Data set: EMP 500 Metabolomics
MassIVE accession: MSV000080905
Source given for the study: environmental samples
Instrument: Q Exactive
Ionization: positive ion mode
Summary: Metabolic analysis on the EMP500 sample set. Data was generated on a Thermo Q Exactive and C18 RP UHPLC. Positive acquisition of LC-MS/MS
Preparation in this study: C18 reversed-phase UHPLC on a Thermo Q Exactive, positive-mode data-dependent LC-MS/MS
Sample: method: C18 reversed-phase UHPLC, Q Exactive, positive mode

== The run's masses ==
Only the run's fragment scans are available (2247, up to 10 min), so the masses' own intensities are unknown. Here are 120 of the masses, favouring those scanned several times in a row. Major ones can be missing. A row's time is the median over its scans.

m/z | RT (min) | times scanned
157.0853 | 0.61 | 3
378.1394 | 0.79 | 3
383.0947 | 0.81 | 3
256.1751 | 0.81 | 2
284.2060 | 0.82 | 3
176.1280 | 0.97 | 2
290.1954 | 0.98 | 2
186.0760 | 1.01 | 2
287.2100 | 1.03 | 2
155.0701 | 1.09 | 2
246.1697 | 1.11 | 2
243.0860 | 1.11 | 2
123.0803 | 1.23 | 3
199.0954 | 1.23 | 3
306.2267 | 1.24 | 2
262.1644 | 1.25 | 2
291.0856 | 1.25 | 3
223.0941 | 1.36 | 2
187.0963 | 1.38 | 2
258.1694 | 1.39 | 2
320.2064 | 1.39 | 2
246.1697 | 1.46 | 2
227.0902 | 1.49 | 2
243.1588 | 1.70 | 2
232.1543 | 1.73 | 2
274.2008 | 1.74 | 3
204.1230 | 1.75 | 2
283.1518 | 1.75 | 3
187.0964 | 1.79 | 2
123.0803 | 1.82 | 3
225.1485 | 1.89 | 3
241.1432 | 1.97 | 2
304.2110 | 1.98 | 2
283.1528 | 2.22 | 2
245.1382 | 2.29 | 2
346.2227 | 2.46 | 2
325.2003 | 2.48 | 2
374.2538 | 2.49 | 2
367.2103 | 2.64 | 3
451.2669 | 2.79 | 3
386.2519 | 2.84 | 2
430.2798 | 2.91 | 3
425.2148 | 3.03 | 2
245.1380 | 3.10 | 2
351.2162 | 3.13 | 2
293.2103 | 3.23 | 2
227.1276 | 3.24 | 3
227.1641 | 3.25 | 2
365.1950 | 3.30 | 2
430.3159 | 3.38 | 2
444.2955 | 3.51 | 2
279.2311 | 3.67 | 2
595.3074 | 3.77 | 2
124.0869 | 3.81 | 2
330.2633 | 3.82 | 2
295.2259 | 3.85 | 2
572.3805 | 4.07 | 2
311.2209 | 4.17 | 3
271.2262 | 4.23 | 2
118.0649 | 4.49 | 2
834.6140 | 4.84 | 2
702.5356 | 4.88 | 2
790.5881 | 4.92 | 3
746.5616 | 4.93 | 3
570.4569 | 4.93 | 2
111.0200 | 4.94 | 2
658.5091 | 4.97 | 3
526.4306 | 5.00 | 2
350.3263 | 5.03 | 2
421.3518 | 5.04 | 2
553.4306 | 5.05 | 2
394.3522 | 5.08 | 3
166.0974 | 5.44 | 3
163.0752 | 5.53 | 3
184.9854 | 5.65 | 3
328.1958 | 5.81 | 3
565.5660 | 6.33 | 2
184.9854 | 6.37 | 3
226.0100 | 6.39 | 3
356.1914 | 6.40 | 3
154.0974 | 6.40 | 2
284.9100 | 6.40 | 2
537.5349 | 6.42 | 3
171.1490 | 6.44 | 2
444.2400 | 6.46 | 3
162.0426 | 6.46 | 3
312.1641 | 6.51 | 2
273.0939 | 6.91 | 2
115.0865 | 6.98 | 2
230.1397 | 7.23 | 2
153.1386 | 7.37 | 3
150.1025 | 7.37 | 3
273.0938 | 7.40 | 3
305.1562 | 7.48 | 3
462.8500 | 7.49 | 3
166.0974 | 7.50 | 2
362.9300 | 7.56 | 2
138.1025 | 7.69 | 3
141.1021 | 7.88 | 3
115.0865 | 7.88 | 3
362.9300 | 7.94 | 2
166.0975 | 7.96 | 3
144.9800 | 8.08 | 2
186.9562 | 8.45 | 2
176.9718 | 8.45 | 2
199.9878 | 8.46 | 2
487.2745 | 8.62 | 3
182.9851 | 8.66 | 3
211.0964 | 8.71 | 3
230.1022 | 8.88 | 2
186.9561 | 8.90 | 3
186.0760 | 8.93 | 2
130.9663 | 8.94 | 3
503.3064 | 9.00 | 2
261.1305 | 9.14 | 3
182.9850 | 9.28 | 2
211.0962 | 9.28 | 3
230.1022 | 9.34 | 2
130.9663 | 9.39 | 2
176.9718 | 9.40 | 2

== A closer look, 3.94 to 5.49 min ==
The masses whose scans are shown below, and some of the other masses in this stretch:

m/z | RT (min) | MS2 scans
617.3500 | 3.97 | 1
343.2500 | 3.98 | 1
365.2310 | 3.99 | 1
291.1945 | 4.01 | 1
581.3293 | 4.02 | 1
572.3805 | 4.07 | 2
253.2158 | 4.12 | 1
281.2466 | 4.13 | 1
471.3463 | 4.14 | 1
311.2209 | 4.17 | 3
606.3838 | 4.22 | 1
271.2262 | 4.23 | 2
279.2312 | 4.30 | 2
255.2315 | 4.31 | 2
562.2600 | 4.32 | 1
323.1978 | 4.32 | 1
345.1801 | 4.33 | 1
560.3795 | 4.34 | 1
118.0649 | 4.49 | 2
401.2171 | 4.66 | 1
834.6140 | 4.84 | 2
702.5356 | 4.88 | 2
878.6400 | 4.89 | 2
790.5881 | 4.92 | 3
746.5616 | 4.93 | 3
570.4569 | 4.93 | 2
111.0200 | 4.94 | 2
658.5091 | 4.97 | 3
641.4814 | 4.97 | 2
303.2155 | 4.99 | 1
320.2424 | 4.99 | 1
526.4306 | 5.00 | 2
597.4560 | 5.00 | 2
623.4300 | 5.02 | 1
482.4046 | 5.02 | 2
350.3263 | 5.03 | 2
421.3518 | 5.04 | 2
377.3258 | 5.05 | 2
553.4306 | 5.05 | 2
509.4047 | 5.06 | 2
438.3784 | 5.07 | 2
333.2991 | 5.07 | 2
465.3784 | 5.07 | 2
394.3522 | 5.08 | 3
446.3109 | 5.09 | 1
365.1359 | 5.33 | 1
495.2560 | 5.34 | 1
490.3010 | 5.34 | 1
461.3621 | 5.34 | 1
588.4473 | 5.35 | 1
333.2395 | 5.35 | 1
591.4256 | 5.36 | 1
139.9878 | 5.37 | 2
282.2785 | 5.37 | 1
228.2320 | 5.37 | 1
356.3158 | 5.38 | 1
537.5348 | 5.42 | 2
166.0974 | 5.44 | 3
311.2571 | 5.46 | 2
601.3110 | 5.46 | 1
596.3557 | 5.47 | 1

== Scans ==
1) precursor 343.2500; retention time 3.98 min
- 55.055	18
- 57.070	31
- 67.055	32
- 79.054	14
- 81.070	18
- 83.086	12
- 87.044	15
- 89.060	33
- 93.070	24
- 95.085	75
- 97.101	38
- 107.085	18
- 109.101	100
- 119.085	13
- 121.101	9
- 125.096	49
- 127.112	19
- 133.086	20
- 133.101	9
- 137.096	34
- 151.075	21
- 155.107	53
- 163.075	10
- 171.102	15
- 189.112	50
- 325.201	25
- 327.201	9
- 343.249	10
Ion formula C19H35O5+; adduct and structure open.
Peak formulas, by exact mass:
- 343.249 = C19H35O5+ (precursor)
- 189.112 = C9H17O4+ (C10H18O lost)
- 171.102 = C9H15O3+ (C10H20O2 lost)
- 163.075 = C10H11O2+
- 155.107 = C9H15O2+ (C10H20O3 lost)
- 151.075 = C9H11O2+
- 137.096 = C9H13O+
- 133.101 = C10H13+
- 127.112 = C8H15O+
- 125.096 = C8H13O+
- 121.101 = C9H13+
- 119.085 = C9H11+
- 109.101 = C8H13+
- 107.085 = C8H11+
- 97.101 = C7H13+
- 95.085 = C7H11+
- 93.070 = C7H9+
- 87.044 = C4H7O2+
- 83.086 = C6H11+
- 81.070 = C6H9+
- 79.054 = C6H7+
- 67.055 = C5H7+
- 57.070 = C4H9+
- 55.055 = C4H7+

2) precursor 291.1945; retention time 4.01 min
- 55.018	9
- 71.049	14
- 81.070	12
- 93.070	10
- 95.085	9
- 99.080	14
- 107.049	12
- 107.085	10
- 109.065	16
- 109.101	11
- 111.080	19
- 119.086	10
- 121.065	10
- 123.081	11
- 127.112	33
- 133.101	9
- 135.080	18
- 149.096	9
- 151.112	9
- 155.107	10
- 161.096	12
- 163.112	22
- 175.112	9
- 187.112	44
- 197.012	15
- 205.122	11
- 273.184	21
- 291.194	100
Ion formula C18H27O3+; adduct and structure open.
Peak formulas, by exact mass:
- 291.194 = C18H27O3+ (precursor)
- 273.184 = C18H25O2+ (H2O lost)
- 205.122 = C13H17O2+ (C5H10O lost)
- 187.112 = C13H15O+ (C5H12O2 lost)
- 175.112 = C12H15O+ (C6H12O2 lost)
- 163.112 = C11H15O+ (C7H12O2 lost)
- 161.096 = C11H13O+ (C7H14O2 lost)
- 155.107 = C9H15O2+ (C9H12O lost)
- 151.112 = C10H15O+ (C8H12O2 lost)
- 149.096 = C10H13O+ (C8H14O2 lost)
- 135.080 = C9H11O+ (C9H16O2 lost)
- 133.101 = C10H13+ (C8H14O3 lost)
- 127.112 = C8H15O+ (C10H12O2 lost)
- 123.081 = C8H11O+ (C10H16O2 lost)
- 121.065 = C8H9O+ (C10H18O2 lost)
- 119.086 = C9H11+ (C9H16O3 lost)
- 111.080 = C7H11O+ (C11H16O2 lost)
- 109.101 = C8H13+ (C10H14O3 lost)
- 109.065 = C7H9O+ (C11H18O2 lost)
- 107.085 = C8H11+ (C10H16O3 lost)
- 107.049 = C7H7O+ (C11H20O2 lost)
- 99.080 = C6H11O+ (C12H16O2 lost)
- 95.085 = C7H11+ (C11H16O3 lost)
- 93.070 = C7H9+ (C11H18O3 lost)
- 81.070 = C6H9+
- 71.049 = C4H7O+
- 55.018 = C3H3O+

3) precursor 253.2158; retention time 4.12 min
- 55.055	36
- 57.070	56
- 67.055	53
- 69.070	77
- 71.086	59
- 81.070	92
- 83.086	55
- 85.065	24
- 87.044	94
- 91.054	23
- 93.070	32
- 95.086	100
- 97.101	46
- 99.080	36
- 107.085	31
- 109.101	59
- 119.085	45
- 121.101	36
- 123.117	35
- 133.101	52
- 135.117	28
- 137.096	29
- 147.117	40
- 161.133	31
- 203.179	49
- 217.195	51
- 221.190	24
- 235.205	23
Ion formula C16H29O2+; adduct and structure open.
Peak formulas, by exact mass:
- 235.205 = C16H27O+ (H2O lost)
- 221.190 = C15H25O+ (CH4O lost)
- 217.195 = C16H25+ (2 H2O lost)
- 203.179 = C15H23+
- 137.096 = C9H13O+ (C7H16O lost)
- 135.117 = C10H15+ (C6H14O2 lost)
- 133.101 = C10H13+
- 123.117 = C9H15+ (C7H14O2 lost)
- 121.101 = C9H13+ (C7H16O2 lost)
- 119.085 = C9H11+
- 109.101 = C8H13+ (C8H16O2 lost)
- 107.085 = C8H11+ (C8H18O2 lost)
- 99.080 = C6H11O+ (C10H18O lost)
- 97.101 = C7H13+ (C9H16O2 lost)
- 95.086 = C7H11+ (C9H18O2 lost)
- 93.070 = C7H9+ (C9H20O2 lost)
- 91.054 = C7H7+
- 87.044 = C4H7O2+ (C12H22 lost)
- 85.065 = C5H9O+ (C11H20O lost)
- 83.086 = C6H11+ (C10H18O2 lost)
- 81.070 = C6H9+ (C10H20O2 lost)
- 71.086 = C5H11+ (C11H18O2 lost)
- 69.070 = C5H9+ (C11H20O2 lost)
- 67.055 = C5H7+ (C11H22O2 lost)
- 57.070 = C4H9+ (C12H20O2 lost)
- 55.055 = C4H7+ (C12H22O2 lost)

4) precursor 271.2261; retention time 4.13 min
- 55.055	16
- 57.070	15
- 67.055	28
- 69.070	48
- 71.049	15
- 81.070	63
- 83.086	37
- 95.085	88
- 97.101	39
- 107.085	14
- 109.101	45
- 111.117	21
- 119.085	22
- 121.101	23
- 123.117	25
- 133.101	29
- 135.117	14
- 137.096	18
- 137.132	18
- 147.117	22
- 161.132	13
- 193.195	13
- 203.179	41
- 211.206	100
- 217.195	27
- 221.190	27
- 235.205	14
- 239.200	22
Likely formula C16H30O3 ([M+H]+, ion C16H31O3+). Class: Fatty Acyls.
Peak formulas, by exact mass:
- 239.200 = C15H27O2+ (CH4O lost)
- 235.205 = C16H27O+ (2 H2O lost)
- 221.190 = C15H25O+
- 217.195 = C16H25+ (3 H2O lost)
- 211.206 = C14H27O+ (C2H4O2 lost)
- 203.179 = C15H23+
- 193.195 = C14H25+ (C2H6O3 lost)
- 147.117 = C11H15+
- 137.132 = C10H17+ (C6H14O3 lost)
- 137.096 = C9H13O+
- 135.117 = C10H15+
- 133.101 = C10H13+
- 123.117 = C9H15+ (C7H16O3 lost)
- 121.101 = C9H13+
- 119.085 = C9H11+
- 111.117 = C8H15+ (C8H16O3 lost)
- 109.101 = C8H13+ (C8H18O3 lost)
- 107.085 = C8H11+
- 97.101 = C7H13+ (C9H18O3 lost)
- 95.085 = C7H11+ (C9H20O3 lost)
- 83.086 = C6H11+ (C10H20O3 lost)
- 81.070 = C6H9+ (C10H22O3 lost)
- 71.049 = C4H7O+
- 69.070 = C5H9+
- 67.055 = C5H7+
- 57.070 = C4H9+
- 55.055 = C4H7+

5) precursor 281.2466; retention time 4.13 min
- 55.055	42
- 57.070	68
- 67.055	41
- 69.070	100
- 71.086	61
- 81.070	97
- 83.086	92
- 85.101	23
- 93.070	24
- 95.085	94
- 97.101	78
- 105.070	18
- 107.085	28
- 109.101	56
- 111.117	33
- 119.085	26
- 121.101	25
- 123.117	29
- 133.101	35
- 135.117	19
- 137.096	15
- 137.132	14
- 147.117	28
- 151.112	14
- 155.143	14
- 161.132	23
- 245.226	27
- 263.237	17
Ion formula C18H33O2+; adduct and structure open. Class: Fatty Acyls.
Peak formulas, by exact mass:
- 263.237 = C18H31O+ (H2O lost)
- 245.226 = C18H29+ (2 H2O lost)
- 155.143 = C10H19O+ (C8H14O lost)
- 151.112 = C10H15O+ (C8H18O lost)
- 147.117 = C11H15+
- 137.132 = C10H17+ (C8H16O2 lost)
- 137.096 = C9H13O+ (C9H20O lost)
- 135.117 = C10H15+ (C8H18O2 lost)
- 133.101 = C10H13+
- 123.117 = C9H15+ (C9H18O2 lost)
- 121.101 = C9H13+ (C9H20O2 lost)
- 119.085 = C9H11+
- 111.117 = C8H15+ (C10H18O2 lost)
- 109.101 = C8H13+ (C10H20O2 lost)
- 107.085 = C8H11+ (C10H22O2 lost)
- 105.070 = C8H9+
- 97.101 = C7H13+ (C11H20O2 lost)
- 95.085 = C7H11+ (C11H22O2 lost)
- 93.070 = C7H9+ (C11H24O2 lost)
- 85.101 = C6H13+ (C12H20O2 lost)
- 83.086 = C6H11+ (C12H22O2 lost)
- 81.070 = C6H9+
- 71.086 = C5H11+
- 69.070 = C5H9+
- 67.055 = C5H7+
- 57.070 = C4H9+
- 55.055 = C4H7+

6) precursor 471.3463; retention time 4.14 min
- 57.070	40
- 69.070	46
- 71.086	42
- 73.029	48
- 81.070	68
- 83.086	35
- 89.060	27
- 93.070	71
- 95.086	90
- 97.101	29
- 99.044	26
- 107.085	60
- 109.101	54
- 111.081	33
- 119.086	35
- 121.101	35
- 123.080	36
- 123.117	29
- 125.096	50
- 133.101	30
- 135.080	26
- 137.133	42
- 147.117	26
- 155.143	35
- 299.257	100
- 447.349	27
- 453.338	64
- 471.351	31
Ion formula C30H47O4+; adduct and structure open.
Peak formulas, by exact mass:
- 471.351 = C30H47O4+ (precursor)
- 453.338 = C30H45O3+ (H2O lost)
- 299.257 = C18H35O3+ (C12H12O lost)
- 155.143 = C10H19O+
- 147.117 = C11H15+
- 137.133 = C10H17+
- 135.080 = C9H11O+
- 133.101 = C10H13+
- 125.096 = C8H13O+
- 123.117 = C9H15+
- 123.080 = C8H11O+
- 121.101 = C9H13+
- 119.086 = C9H11+
- 111.081 = C7H11O+
- 109.101 = C8H13+
- 107.085 = C8H11+
- 99.044 = C5H7O2+
- 97.101 = C7H13+
- 95.086 = C7H11+
- 93.070 = C7H9+
- 83.086 = C6H11+
- 81.070 = C6H9+
- 73.029 = C3H5O2+
- 71.086 = C5H11+
- 69.070 = C5H9+
- 57.070 = C4H9+

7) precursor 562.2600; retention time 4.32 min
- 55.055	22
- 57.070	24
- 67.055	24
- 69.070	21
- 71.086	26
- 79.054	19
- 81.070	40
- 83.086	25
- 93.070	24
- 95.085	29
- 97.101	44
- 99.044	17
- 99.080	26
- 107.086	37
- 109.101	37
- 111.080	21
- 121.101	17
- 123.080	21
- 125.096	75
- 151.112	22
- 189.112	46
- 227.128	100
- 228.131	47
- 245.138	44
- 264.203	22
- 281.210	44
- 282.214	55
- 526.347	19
By mass alone: 151.112 C10H15O+, 123.080 C8H11O+, 121.101 C9H13+, 111.080 C7H11O+, 109.101 C8H13+, 107.086 C8H11+, 99.080 C6H11O+, 99.044 C5H7O2+, 97.101 C7H13+, 95.085 C7H11+, 93.070 C7H9+, 83.086 C6H11+, 81.070 C6H9+, 79.054 C6H7+, 71.086 C5H11+, 69.070 C5H9+, 67.055 C5H7+, 57.070 C4H9+, 55.055 C4H7+. No confident formula. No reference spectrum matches.

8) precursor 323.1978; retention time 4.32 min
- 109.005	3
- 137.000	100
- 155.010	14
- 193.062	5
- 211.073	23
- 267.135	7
[M+H]+ of C15H31O5P, probably butyl 3-dibutoxyphosphorylpropanoate, CCCCOC(=O)CCP(=O)(OCCCC)OCCCC. Class: Organic phosphonic acids and derivatives.
Possible structures for C15H31O5P [M+H]+ (probability):
- butyl 3-dibutoxyphosphorylpropanoate, CCCCOC(=O)CCP(=O)(OCCCC)OCCCC, p=73%
- something else, p=27%
Peak formulas, by exact mass:
- 267.135 = C11H24O5P+ (C4H8 lost)
- 211.073 = C7H16O5P+ (C8H16 lost)
- 193.062 = C7H14O4P+ (C8H18O lost)
- 155.010 = C3H8O5P+ (C12H24 lost)
- 137.000 = C3H6O4P+ (C12H26O lost)

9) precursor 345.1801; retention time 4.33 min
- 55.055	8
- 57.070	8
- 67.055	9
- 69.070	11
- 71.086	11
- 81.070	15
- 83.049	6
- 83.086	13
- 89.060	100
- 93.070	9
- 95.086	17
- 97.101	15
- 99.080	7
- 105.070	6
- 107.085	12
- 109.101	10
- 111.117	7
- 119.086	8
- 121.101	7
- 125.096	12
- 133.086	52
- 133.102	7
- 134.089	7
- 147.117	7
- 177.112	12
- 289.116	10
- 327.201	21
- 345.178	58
Comes out with scan 8, and the two masses fit one molecule, C15H31O5P, as [M+H]+ there and [M+Na]+ here. The ion is then C15H31NaO5P+.
Peak formulas, by exact mass:
- 345.178 = C15H31NaO5P+ (precursor)
- 289.116 = C11H23NaO5P+ (C4H8 lost)
- 147.117 = C11H15+
- 133.102 = C10H13+
- 125.096 = C8H13O+
- 121.101 = C9H13+
- 119.086 = C9H11+
- 111.117 = C8H15+
- 109.101 = C8H13+
- 107.085 = C8H11+
- 105.070 = C8H9+
- 99.080 = C6H11O+
- 97.101 = C7H13+
- 95.086 = C7H11+
- 93.070 = C7H9+
- 89.060 = C4H9O2+
- 83.086 = C6H11+
- 83.049 = C5H7O+
- 81.070 = C6H9+
- 71.086 = C5H11+
- 69.070 = C5H9+
- 67.055 = C5H7+
- 57.070 = C4H9+
- 55.055 = C4H7+

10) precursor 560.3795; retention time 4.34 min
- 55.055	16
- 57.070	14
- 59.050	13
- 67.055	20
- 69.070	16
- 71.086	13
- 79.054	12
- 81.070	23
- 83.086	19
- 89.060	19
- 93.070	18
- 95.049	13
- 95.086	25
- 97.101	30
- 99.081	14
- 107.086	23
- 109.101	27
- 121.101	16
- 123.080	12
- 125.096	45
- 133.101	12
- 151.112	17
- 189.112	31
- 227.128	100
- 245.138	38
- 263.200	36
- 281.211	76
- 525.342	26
Precursor loses H2O + NH3 to 525.342. Candidate ion formulas, none certain: C29H54NO9+, score 0.77. Assuming C29H54NO9+: fragment formulas: 525.342 C29H49O8+, 281.211 C17H29O3+, 263.200 C17H27O2+, 245.138 C12H21O5+, 227.128 C12H19O4+, 189.112 C9H17O4+, 151.112 C10H15O+, 133.101 C10H13+, 125.096 C8H13O+, 123.080 C8H11O+, 121.101 C9H13+, 109.101 C8H13+, 107.086 C8H11+, 99.081 C6H11O+, 97.101 C7H13+, 95.086 C7H11+, 95.049 C6H7O+, 93.070 C7H9+, 89.060 C4H9O2+, 83.086 C6H11+, 81.070 C6H9+, 79.054 C6H7+, 71.086 C5H11+, 69.070 C5H9+, 67.055 C5H7+, 59.050 C3H7O+, 57.070 C4H9+, 55.055 C4H7+. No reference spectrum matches.

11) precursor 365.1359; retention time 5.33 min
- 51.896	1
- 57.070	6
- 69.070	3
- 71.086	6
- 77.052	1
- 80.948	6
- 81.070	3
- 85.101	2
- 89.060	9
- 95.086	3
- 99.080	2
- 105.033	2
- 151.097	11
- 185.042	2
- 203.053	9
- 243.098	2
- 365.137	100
Tentative composition C20H22NaO5+.
Peak formulas, by exact mass:
- 365.137 = C20H22NaO5+ (precursor)
- 243.098 = C13H16NaO3+ (C7H6O2 lost)
- 185.042 = C6H10NaO5+ (C14H12 lost)
- 151.097 = C6H15O4+
- 105.033 = C7H5O+
- 99.080 = C6H11O+
- 95.086 = C7H11+
- 85.101 = C6H13+
- 81.070 = C6H9+
- 71.086 = C5H11+
- 69.070 = C5H9+
- 57.070 = C4H9+

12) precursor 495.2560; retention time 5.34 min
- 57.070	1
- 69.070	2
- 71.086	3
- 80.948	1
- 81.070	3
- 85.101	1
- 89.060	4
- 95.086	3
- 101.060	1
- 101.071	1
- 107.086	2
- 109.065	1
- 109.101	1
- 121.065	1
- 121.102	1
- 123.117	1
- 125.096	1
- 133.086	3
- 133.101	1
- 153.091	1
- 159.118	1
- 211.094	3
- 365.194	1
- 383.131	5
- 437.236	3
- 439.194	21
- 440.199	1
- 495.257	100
Likely formula C24H40O9 ([M+Na]+, ion C24H40NaO9+). Another ion of the same compound would help confirm this.
Peak formulas, by exact mass:
- 495.257 = C24H40NaO9+ (precursor)
- 439.194 = C20H32NaO9+ (C4H8 lost)
- 383.131 = C16H24NaO9+ (C8H16 lost)
- 365.194 = C18H30NaO6+ (C6H10O3 lost)
- 211.094 = C9H16NaO4+
- 153.091 = C9H13O2+
- 133.101 = C10H13+
- 133.086 = C6H13O3+
- 125.096 = C8H13O+
- 123.117 = C9H15+
- 121.102 = C9H13+
- 121.065 = C8H9O+
- 109.101 = C8H13+
- 109.065 = C7H9O+
- 107.086 = C8H11+
- 101.060 = C5H9O2+
- 95.086 = C7H11+
- 89.060 = C4H9O2+
- 85.101 = C6H13+
- 81.070 = C6H9+
- 71.086 = C5H11+
- 69.070 = C5H9+
- 57.070 = C4H9+

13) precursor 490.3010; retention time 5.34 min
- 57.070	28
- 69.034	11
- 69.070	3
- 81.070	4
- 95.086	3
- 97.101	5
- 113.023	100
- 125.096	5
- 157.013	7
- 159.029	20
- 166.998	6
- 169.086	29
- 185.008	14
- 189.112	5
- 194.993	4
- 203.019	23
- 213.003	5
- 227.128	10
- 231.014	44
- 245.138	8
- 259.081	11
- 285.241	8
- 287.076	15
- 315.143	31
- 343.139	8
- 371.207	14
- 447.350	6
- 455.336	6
Elutes with scan 12, and the two masses fit one molecule, C24H40O9, as [M+Na]+ there and [M+NH4]+ here. The ion is then C24H44NO9+.
Peak formulas, by exact mass:
- 371.207 = C19H31O7+ (C5H13NO2 lost)
- 315.143 = C15H23O7+ (C9H21NO2 lost)
- 259.081 = C11H15O7+
- 245.138 = C12H21O5+
- 231.014 = C8H7O8+
- 227.128 = C12H19O4+
- 213.003 = C8H5O7+
- 203.019 = C7H7O7+
- 189.112 = C9H17O4+
- 185.008 = C7H5O6+
- 169.086 = C9H13O3+
- 159.029 = C6H7O5+
- 157.013 = C6H5O5+
- 125.096 = C8H13O+
- 113.023 = C5H5O3+
- 97.101 = C7H13+
- 81.070 = C6H9+
- 69.034 = C4H5O+
- 57.070 = C4H9+

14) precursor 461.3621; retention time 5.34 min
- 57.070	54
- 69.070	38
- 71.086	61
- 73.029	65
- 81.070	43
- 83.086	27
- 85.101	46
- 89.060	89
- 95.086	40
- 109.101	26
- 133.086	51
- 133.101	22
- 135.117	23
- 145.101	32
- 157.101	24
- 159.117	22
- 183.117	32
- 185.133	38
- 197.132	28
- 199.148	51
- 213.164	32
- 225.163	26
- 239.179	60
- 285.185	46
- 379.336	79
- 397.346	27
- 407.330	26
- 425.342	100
Likely formula C29H48O4 ([M+H]+, ion C29H49O4+). This scan alone may not settle the call.
Peak formulas, by exact mass:
- 425.342 = C29H45O2+ (2 H2O lost)
- 407.330 = C29H43O+ (3 H2O lost)
- 397.346 = C28H45O+ (CH2O2 + H2O lost)
- 379.336 = C28H43+
- 239.179 = C18H23+
- 225.163 = C17H21+
- 213.164 = C16H21+
- 199.148 = C15H19+
- 197.132 = C15H17+
- 185.133 = C14H17+
- 183.117 = C14H15+
- 159.117 = C12H15+
- 157.101 = C12H13+
- 145.101 = C11H13+
- 135.117 = C10H15+
- 133.101 = C10H13+
- 109.101 = C8H13+
- 95.086 = C7H11+
- 85.101 = C6H13+
- 83.086 = C6H11+
- 81.070 = C6H9+
- 73.029 = C3H5O2+
- 71.086 = C5H11+
- 69.070 = C5H9+
- 57.070 = C4H9+

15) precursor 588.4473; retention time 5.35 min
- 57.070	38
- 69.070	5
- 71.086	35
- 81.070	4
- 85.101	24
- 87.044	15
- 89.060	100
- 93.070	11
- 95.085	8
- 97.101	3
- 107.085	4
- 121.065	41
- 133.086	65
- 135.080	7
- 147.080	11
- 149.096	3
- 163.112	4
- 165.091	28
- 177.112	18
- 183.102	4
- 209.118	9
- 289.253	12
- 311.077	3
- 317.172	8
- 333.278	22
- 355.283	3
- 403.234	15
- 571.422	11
Tentatively CCCCCCCCCCCCc1ccc(OCCOCCOCCOCCOCCOCCOCCO)cc1 or a related isomer (C32H58O8, [M+NH4]+).
Possible structures for C32H58O8 [M+NH4]+ (probability):
- CCCCCCCCCCCCc1ccc(OCCOCCOCCOCCOCCOCCOCCO)cc1, p=9%
- CCCCCCCCCCC(C)c1ccc(OCCOCCOCCOCCOCCOCCOCCO)cc1 (in silico), p=3%
- something else, p=88%
Peak formulas, by exact mass:
- 571.422 = C32H59O8+ (NH3 lost)
- 403.234 = C20H35O8+ (C12H27N lost)
- 289.253 = C20H33O+
- 209.118 = C12H17O3+
- 165.091 = C10H13O2+
- 163.112 = C11H15O+
- 147.080 = C10H11O+
- 135.080 = C9H11O+
- 121.065 = C8H9O+
- 95.085 = C7H11+
- 93.070 = C7H9+
- 87.044 = C4H7O2+
- 85.101 = C6H13+
- 71.086 = C5H11+
- 69.070 = C5H9+
- 57.070 = C4H9+

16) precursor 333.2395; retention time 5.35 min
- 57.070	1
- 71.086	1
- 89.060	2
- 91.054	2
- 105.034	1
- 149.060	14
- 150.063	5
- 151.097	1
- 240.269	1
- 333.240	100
Tentative composition C19H34NaO3+. Another ion of the same compound would help confirm this.

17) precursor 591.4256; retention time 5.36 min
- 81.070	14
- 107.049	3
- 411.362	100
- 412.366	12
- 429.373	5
Tentatively CCC(CCC(C)C1CCC2C3C(=O)C=C4CC(OC5OC(CO)C(O)C(O)C5O)CCC4(C)C3CCC12C)C(C)C or a related isomer (C35H58O7, [M+H]+). Class: Steroids and steroid derivatives.
Peak formulas, by exact mass:
- 429.373 = C29H49O2+ (C6H10O5 lost)
- 411.362 = C29H47O+ (C6H12O6 lost)
- 81.070 = C6H9+

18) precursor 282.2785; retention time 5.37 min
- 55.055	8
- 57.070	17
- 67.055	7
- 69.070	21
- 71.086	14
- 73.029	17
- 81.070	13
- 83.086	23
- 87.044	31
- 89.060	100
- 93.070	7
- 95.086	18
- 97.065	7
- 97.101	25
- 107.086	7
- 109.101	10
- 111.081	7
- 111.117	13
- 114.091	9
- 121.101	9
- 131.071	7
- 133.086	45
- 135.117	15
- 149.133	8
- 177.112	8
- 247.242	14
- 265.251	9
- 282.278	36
Ion formula C18H36NO+; adduct and structure open.

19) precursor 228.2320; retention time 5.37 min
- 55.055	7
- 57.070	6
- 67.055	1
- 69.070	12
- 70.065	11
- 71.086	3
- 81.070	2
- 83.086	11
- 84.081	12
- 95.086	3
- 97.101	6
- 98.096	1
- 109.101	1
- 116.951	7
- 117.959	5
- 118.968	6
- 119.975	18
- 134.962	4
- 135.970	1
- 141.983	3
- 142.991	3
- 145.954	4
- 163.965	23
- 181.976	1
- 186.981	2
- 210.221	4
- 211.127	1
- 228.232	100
Likely formula C14H29NO ([M+H]+, ion C14H30NO+).

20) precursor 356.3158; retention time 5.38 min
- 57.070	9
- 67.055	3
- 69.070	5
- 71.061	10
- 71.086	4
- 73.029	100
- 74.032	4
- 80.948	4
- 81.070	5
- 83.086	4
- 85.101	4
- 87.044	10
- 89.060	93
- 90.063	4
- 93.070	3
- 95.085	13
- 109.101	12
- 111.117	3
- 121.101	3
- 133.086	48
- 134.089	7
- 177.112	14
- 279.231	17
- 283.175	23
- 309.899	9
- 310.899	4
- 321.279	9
Tentative composition C21H42NO3+.
Peak formulas, by exact mass:
- 321.279 = C21H37O2+ (H2O + NH3 lost)
- 279.231 = C18H31O2+
- 109.101 = C8H13+
- 95.085 = C7H11+
- 87.044 = C4H7O2+
- 85.101 = C6H13+
- 83.086 = C6H11+
- 81.070 = C6H9+
- 73.029 = C3H5O2+
- 69.070 = C5H9+
- 57.070 = C4H9+

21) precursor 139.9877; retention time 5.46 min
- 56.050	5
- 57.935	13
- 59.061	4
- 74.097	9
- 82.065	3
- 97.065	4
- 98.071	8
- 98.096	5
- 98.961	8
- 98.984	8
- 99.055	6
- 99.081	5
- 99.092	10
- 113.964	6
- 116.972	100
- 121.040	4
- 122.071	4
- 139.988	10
Probably not a sample metabolite as such: nickel adduct ion, NiC4H6N2+.

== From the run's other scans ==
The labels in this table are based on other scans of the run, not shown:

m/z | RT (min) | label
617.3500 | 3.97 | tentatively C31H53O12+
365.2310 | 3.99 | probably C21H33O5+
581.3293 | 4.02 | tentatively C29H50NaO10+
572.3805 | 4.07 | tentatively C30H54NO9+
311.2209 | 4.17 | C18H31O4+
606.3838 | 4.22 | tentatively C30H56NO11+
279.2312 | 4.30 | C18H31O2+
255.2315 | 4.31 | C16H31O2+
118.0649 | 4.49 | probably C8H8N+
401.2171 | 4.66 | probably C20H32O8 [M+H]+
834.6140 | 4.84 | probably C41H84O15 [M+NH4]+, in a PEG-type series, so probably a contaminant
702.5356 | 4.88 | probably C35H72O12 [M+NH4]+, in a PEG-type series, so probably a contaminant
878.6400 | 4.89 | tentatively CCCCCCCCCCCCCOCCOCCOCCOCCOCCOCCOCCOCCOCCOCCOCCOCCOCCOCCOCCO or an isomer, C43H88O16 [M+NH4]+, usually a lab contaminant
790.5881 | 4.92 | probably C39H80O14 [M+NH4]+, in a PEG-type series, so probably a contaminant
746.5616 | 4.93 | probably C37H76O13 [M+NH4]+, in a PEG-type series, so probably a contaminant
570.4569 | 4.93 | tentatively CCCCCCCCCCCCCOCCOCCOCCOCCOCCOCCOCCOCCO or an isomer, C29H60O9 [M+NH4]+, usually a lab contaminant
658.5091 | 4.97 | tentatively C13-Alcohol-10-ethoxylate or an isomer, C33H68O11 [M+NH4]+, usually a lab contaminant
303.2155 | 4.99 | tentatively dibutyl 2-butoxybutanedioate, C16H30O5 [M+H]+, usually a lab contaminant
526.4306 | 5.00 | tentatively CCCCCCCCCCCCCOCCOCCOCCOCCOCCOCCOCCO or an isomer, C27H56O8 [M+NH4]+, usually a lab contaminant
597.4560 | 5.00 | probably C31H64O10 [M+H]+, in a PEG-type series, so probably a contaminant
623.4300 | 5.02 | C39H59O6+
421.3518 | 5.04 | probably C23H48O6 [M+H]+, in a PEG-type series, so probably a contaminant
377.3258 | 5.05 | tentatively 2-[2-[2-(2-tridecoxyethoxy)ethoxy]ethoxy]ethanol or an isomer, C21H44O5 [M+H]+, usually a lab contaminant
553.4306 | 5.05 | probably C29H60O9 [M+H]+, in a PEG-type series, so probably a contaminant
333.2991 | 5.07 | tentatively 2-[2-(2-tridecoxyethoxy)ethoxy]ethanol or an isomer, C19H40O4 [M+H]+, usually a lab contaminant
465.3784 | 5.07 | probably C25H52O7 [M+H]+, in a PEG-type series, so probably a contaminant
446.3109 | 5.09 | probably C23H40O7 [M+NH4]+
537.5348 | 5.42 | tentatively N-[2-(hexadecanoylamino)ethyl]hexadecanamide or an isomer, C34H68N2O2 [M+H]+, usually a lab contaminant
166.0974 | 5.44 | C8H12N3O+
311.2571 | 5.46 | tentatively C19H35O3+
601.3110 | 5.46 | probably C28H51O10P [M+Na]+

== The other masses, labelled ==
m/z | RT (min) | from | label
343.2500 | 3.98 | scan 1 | C19H35O5+
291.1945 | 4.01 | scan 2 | C18H27O3+
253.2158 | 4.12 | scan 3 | C16H29O2+
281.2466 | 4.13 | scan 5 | C18H33O2+
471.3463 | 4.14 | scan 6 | C30H47O4+
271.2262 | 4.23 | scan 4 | probably C16H30O3 [M+H]+
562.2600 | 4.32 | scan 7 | unassigned
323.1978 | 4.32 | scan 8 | likely butyl 3-dibutoxyphosphorylpropanoate, C15H31O5P [M+H]+, usually a lab contaminant
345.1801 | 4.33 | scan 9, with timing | probably [M+Na]+ of the molecule that gives 323.1978 (likely butyl 3-dibutoxyphosphorylpropanoate), usually a lab contaminant
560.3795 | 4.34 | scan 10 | unassigned
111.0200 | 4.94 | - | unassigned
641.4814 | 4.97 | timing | probably [M+H]+ of the molecule that gives 658.5091 (tentatively C13-Alcohol-10-ethoxylate or an isomer), usually a lab contaminant
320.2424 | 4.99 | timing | probably [M+NH4]+ of the molecule that gives 303.2155 (tentatively dibutyl 2-butoxybutanedioate), usually a lab contaminant
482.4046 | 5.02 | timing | probably [M+NH4]+ of the molecule that gives 465.3784 (C25H52O7), in a PEG-type series, so probably a contaminant
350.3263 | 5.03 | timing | probably [M+NH4]+ of the molecule that gives 333.2991 (tentatively 2-[2-(2-tridecoxyethoxy)ethoxy]ethanol or an isomer), usually a lab contaminant
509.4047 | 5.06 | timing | probably [M+H]+ of the molecule that gives 526.4306 (tentatively CCCCCCCCCCCCCOCCOCCOCCOCCOCCOCCOCCO or an isomer), usually a lab contaminant
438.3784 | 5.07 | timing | probably [M+NH4]+ of the molecule that gives 421.3518 (C23H48O6), in a PEG-type series, so probably a contaminant
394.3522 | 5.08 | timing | probably [M+NH4]+ of the molecule that gives 377.3258 (C21H44O5), usually a lab contaminant
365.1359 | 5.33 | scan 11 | tentatively C20H22NaO5+
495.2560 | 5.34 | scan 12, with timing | probably [M+Na]+ of the molecule that gives 490.3010 (C24H40O9)
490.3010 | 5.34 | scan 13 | probably C24H40O9 [M+NH4]+
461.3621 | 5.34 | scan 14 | probably C29H48O4 [M+H]+
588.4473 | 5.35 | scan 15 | tentatively CCCCCCCCCCCCc1ccc(OCCOCCOCCOCCOCCOCCOCCO)cc1 or an isomer, C32H58O8 [M+NH4]+, usually a lab contaminant
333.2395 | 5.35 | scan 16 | tentatively C19H34NaO3+
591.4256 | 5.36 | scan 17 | tentatively CCC(CCC(C)C1CCC2C3C(=O)C=C4CC(OC5OC(CO)C(O)C(O)C5O)CCC4(C)C3CCC12C)C(C)C or an isomer, C35H58O7 [M+H]+
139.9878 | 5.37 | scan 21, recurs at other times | probably a nickel adduct ion (perhaps background, or a peak's tail)
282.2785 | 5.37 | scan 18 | probably C18H36NO+
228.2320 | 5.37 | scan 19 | probably C14H29NO [M+H]+
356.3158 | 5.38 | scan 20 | tentatively C21H42NO3+
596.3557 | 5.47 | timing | probably [M+NH4]+ of the molecule that gives 601.3110 (C28H51O10P)

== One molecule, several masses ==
- At 4.32 min, 2 masses probably come from one molecule, likely butyl 3-dibutoxyphosphorylpropanoate (C15H31O5P), usually a lab contaminant: 323.1978 [M+H]+ and 345.1801 [M+Na]+.
- At 4.97 min, 2 masses probably come from one molecule, tentatively C13-Alcohol-10-ethoxylate or an isomer (C33H68O11), usually a lab contaminant: 658.5091 [M+NH4]+ and 641.4814 [M+H]+.
- At 4.99 min, 2 masses probably come from one molecule, tentatively dibutyl 2-butoxybutanedioate (C16H30O5), usually a lab contaminant: 303.2155 [M+H]+ and 320.2424 [M+NH4]+.
- At 5.00 min, 2 masses probably come from one molecule, tentatively CCCCCCCCCCCCCOCCOCCOCCOCCOCCOCCOCCO or an isomer (C27H56O8), usually a lab contaminant: 526.4306 [M+NH4]+ and 509.4047 [M+H]+.
- At 5.04 min, 2 masses probably come from one molecule, C23H48O6, in a PEG-type series, so probably a contaminant: 421.3518 [M+H]+ and 438.3784 [M+NH4]+.
- At 5.05 min, 2 masses probably come from one molecule, tentatively 2-[2-[2-(2-tridecoxyethoxy)ethoxy]ethoxy]ethanol or an isomer (C21H44O5), usually a lab contaminant: 377.3258 [M+H]+ and 394.3522 [M+NH4]+.
- At 5.07 min, 2 masses probably come from one molecule, tentatively 2-[2-(2-tridecoxyethoxy)ethoxy]ethanol or an isomer (C19H40O4), usually a lab contaminant: 333.2991 [M+H]+ and 350.3263 [M+NH4]+.
- At 5.07 min, 2 masses probably come from one molecule, C25H52O7, in a PEG-type series, so probably a contaminant: 465.3784 [M+H]+ and 482.4046 [M+NH4]+.
- At 5.34 min, 2 masses probably come from one molecule, C24H40O9: 490.3010 [M+NH4]+ and 495.2560 [M+Na]+.
- At 5.46 min, 2 masses probably come from one molecule, C28H51O10P: 601.3110 [M+Na]+ and 596.3557 [M+NH4]+.